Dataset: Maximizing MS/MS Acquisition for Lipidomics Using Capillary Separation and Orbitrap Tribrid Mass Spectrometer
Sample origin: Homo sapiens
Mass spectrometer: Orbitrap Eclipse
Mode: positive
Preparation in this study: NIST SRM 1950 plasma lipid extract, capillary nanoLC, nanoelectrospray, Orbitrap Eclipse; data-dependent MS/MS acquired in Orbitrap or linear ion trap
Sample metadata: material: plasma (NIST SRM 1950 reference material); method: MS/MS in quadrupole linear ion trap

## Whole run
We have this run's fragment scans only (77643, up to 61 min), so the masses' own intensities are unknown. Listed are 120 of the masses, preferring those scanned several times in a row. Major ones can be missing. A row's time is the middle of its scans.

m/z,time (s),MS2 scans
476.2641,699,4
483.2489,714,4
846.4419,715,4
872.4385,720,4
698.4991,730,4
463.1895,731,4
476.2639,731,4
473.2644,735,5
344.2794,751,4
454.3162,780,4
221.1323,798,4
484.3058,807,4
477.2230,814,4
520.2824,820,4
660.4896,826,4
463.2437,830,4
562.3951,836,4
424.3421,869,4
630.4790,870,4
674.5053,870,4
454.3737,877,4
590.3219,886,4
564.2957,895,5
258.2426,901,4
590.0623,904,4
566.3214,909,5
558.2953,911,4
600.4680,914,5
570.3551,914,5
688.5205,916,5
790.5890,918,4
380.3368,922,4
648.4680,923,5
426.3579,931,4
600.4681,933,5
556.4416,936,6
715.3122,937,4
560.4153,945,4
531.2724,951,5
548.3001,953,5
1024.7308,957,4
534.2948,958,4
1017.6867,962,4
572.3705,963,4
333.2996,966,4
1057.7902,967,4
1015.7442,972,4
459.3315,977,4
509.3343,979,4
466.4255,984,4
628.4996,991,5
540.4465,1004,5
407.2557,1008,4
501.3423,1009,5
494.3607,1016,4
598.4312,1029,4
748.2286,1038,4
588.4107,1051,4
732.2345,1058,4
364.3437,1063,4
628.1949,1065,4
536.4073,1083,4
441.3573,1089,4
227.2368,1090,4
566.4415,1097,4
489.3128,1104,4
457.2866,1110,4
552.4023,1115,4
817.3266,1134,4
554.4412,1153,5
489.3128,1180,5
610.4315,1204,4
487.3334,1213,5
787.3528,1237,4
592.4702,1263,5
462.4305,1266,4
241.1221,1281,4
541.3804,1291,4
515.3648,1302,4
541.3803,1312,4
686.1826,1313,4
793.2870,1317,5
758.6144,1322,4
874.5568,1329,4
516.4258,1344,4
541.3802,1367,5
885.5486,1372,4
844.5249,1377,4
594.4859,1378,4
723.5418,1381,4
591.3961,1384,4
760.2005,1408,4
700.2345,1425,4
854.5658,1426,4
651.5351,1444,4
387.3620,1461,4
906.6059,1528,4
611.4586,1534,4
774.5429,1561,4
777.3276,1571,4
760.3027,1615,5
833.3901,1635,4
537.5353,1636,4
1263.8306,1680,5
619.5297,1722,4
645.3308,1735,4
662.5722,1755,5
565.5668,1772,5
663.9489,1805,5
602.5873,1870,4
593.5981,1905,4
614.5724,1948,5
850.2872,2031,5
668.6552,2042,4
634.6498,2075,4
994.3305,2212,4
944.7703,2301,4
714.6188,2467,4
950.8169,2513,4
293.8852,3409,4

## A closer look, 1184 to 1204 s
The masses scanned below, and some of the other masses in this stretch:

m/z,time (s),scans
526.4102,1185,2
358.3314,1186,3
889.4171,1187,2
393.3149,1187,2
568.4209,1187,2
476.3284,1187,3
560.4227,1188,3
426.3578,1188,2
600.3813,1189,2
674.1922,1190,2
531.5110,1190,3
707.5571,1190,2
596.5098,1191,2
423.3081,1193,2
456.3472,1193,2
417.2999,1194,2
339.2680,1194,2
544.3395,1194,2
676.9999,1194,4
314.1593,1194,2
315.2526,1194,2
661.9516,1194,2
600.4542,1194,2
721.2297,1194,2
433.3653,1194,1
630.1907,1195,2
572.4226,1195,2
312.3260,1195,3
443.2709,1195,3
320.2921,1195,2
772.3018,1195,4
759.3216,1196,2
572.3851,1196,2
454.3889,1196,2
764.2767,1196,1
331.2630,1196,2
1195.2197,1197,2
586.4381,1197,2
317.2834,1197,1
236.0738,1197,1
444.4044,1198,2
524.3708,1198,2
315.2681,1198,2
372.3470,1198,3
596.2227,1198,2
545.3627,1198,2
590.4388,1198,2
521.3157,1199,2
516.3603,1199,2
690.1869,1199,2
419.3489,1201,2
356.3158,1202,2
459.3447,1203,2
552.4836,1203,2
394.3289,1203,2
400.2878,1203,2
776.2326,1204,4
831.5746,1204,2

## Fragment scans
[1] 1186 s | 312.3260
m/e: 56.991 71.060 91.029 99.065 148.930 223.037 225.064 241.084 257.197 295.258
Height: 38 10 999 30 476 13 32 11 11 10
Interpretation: Ion formula probably C20H42NO+. This scan alone may not settle the call. Some main peaks are unassigned, so the spectrum may be mixed.

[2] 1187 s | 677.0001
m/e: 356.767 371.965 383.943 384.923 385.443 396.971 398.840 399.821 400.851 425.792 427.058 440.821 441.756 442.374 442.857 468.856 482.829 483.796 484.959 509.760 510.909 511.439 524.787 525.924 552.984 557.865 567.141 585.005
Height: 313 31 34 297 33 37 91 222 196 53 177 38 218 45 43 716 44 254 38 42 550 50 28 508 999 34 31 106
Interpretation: Likely inorganic or metal-containing ion.

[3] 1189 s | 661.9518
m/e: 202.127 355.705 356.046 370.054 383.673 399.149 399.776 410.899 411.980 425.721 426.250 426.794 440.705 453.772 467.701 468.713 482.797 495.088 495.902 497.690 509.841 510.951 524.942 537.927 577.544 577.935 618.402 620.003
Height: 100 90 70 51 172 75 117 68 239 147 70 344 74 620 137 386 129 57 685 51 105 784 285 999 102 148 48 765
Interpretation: Likely inorganic or metal-containing ion.

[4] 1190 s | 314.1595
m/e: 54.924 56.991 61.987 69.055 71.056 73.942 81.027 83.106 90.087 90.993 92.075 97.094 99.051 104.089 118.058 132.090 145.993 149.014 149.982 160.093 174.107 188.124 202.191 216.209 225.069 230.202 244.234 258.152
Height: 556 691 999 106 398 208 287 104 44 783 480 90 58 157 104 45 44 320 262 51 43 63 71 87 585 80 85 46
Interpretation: Ion formula probably C15H24NO6+.

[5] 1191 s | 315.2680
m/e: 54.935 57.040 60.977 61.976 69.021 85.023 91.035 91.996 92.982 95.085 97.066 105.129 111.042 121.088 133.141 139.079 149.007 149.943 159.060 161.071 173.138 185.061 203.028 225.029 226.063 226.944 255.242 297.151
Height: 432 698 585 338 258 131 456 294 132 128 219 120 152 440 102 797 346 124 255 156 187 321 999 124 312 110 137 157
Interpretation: No confident formula. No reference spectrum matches.

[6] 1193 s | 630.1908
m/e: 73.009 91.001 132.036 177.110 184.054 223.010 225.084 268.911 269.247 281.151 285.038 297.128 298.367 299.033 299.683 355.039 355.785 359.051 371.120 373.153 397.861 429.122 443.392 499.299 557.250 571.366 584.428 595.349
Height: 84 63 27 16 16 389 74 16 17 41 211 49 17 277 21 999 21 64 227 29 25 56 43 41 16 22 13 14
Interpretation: Formula candidates: C27H33N3NaO13+ 0.25; C33H32N3O8S+ 0.11. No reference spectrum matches.

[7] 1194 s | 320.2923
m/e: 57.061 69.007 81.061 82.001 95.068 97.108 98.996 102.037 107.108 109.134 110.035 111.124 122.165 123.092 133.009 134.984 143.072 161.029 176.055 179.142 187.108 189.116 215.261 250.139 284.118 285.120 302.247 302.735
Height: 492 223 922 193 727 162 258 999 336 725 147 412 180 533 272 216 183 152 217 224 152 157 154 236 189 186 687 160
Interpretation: Ion formula probably C19H39NNaO+. This ion alone may not settle the call. Some main peaks are unassigned, so the spectrum may be mixed.

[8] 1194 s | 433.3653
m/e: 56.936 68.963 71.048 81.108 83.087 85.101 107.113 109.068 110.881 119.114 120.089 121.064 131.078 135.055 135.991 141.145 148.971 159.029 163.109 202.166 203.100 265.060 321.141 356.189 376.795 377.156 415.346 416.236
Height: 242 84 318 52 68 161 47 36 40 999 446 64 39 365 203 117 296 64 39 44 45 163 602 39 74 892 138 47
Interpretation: No confident formula. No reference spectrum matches.

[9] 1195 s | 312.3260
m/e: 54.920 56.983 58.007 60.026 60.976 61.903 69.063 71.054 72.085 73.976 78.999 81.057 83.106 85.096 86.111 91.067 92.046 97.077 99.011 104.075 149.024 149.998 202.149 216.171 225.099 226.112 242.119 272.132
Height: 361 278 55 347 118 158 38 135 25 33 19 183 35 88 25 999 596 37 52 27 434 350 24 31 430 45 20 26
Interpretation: Composition C20H42NO+; not identified further. This scan alone may not settle the call. Some main peaks are unassigned, so the spectrum may be mixed.

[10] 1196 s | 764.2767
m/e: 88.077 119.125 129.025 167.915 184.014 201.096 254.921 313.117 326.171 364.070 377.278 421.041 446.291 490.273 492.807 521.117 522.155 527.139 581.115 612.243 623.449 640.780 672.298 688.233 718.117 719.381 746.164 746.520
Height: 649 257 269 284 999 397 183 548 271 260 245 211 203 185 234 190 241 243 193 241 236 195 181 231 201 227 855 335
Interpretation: Ion formula probably C36H46NO17+.

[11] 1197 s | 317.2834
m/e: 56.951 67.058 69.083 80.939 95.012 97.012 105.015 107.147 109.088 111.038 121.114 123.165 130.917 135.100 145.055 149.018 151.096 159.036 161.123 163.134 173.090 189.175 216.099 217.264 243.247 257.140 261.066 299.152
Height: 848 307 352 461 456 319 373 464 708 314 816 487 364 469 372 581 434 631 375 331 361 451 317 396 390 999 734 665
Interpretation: No confident formula. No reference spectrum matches.

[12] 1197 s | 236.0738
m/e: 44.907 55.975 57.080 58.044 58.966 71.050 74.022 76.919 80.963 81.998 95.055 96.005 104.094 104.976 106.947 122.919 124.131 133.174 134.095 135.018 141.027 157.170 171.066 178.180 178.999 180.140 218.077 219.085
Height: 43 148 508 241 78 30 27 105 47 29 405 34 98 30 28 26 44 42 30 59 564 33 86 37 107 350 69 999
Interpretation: Precursor loses C2H8NO4P to 95.055. No confident formula. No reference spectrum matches.

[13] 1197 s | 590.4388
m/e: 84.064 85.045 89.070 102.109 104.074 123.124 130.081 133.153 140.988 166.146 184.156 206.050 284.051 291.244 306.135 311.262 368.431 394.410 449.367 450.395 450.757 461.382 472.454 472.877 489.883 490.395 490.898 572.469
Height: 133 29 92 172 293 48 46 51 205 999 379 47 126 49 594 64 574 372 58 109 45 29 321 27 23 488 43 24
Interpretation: Ion formula probably C33H61NNaO6+. This ion alone may not settle the call.

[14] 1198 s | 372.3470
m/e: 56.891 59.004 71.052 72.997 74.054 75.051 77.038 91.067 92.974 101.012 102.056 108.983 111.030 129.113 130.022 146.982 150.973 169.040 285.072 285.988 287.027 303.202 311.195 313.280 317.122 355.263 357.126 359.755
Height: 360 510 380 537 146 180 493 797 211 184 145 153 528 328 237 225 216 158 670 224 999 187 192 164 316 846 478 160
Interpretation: Ion formula probably C22H46NO3+. This scan alone may not settle the call. Some main peaks are unassigned, so the spectrum may be mixed.

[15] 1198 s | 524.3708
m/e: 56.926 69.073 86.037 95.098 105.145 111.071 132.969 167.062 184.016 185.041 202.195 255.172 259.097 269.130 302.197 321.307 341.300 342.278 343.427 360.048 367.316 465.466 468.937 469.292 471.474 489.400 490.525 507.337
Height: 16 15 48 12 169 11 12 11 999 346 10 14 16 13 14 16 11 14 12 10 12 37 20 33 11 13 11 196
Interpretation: Ion formula probably C26H55NO7P+.
Assigned peaks: 184.016 C7H7NO3P+

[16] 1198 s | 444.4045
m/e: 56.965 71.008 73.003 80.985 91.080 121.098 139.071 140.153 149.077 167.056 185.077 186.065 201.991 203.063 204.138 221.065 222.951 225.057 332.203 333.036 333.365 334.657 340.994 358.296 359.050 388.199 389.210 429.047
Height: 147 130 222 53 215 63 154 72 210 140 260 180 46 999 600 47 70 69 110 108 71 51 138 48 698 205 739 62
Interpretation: Composition C26H54NO4+; not identified further. This scan alone may not settle the call. Some main peaks are unassigned, so the spectrum may be mixed.

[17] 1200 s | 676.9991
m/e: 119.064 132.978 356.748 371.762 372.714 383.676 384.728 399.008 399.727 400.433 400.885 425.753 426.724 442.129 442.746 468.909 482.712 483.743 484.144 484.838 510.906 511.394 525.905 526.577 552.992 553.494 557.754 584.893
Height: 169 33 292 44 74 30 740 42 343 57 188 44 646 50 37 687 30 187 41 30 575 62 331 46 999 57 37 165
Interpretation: Likely inorganic or metal-containing ion.

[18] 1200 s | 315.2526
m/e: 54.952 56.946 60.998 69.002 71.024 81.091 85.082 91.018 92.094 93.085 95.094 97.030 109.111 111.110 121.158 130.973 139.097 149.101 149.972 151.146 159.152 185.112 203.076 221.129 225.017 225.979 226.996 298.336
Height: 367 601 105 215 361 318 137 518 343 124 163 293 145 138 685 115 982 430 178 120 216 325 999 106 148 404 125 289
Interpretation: No confident formula. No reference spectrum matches.

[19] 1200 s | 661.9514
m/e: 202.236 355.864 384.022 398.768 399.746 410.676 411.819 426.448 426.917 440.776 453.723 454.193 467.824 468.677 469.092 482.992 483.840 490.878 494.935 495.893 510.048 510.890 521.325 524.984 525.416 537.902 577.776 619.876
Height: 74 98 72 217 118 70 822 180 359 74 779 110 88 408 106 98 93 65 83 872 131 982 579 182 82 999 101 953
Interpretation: Likely inorganic or metal-containing ion.

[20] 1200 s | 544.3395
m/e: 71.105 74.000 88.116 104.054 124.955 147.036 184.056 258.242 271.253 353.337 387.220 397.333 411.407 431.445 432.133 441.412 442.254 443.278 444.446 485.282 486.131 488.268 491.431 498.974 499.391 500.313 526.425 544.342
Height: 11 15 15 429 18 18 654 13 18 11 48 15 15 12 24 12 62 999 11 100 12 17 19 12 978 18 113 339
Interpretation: Ion formula probably C28H51NO7P+.

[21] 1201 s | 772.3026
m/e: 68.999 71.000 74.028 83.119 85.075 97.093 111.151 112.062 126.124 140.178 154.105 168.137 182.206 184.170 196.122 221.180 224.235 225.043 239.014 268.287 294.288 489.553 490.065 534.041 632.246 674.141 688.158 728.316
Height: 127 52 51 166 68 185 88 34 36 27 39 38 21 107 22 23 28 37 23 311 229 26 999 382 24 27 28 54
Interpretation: Ion formula probably C35H50NO18+. This scan alone may not settle the call.

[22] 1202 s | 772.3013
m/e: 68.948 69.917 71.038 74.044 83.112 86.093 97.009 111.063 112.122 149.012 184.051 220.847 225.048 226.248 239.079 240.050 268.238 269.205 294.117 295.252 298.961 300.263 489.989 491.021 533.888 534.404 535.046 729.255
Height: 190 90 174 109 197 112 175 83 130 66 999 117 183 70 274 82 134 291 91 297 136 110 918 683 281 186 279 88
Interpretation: Ion formula probably C35H50NO18+. This scan alone may not settle the call.

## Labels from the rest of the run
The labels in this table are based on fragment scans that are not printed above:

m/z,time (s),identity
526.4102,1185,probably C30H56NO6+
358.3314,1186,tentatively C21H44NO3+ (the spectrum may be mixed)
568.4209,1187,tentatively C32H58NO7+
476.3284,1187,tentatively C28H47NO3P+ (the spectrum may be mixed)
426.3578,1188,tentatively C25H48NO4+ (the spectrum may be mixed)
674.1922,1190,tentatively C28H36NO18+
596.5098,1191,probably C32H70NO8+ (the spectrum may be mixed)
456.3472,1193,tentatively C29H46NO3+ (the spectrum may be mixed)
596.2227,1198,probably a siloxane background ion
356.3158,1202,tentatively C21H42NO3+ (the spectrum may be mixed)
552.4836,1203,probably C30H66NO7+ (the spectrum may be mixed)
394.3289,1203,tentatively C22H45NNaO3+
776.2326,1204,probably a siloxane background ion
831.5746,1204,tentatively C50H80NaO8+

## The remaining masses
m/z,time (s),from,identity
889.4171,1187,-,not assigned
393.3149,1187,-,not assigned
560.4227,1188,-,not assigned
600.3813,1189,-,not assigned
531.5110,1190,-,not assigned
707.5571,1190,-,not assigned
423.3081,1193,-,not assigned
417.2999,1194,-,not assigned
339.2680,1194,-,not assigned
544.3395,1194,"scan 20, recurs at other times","tentatively C28H51NO7P+ (perhaps background, or a peak's tail)"
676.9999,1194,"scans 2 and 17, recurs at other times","probably an inorganic or metal-containing ion (perhaps background, or a peak's tail)"
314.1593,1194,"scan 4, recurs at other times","tentatively C15H24NO6+ (perhaps background, or a peak's tail)"
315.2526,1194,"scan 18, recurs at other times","not assigned (perhaps background, or a peak's tail)"
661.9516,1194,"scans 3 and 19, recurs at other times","probably an inorganic or metal-containing ion (perhaps background, or a peak's tail)"
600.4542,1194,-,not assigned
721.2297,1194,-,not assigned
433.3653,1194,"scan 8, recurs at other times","not assigned (perhaps background, or a peak's tail)"
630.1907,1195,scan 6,not assigned
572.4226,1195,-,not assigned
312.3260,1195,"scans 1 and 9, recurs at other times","tentatively C20H42NO+ (the spectrum may be mixed) (perhaps background, or a peak's tail)"
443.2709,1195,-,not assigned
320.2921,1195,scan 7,tentatively C19H39NNaO+ (the spectrum may be mixed)
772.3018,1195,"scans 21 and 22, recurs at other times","tentatively C35H50NO18+ (perhaps background, or a peak's tail)"
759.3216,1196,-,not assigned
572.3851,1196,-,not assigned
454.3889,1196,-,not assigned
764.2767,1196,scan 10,tentatively C36H46NO17+
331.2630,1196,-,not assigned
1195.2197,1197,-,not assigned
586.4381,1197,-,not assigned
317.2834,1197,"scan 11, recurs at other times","not assigned (perhaps background, or a peak's tail)"
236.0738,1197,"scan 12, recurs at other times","not assigned (perhaps background, or a peak's tail)"
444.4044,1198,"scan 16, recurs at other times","probably C26H54NO4+ (the spectrum may be mixed) (perhaps background, or a peak's tail)"
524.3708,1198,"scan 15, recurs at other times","tentatively C26H55NO7P+ (perhaps background, or a peak's tail)"
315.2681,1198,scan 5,not assigned
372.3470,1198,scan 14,tentatively C22H46NO3+ (the spectrum may be mixed)
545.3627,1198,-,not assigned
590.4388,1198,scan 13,tentatively C33H61NNaO6+
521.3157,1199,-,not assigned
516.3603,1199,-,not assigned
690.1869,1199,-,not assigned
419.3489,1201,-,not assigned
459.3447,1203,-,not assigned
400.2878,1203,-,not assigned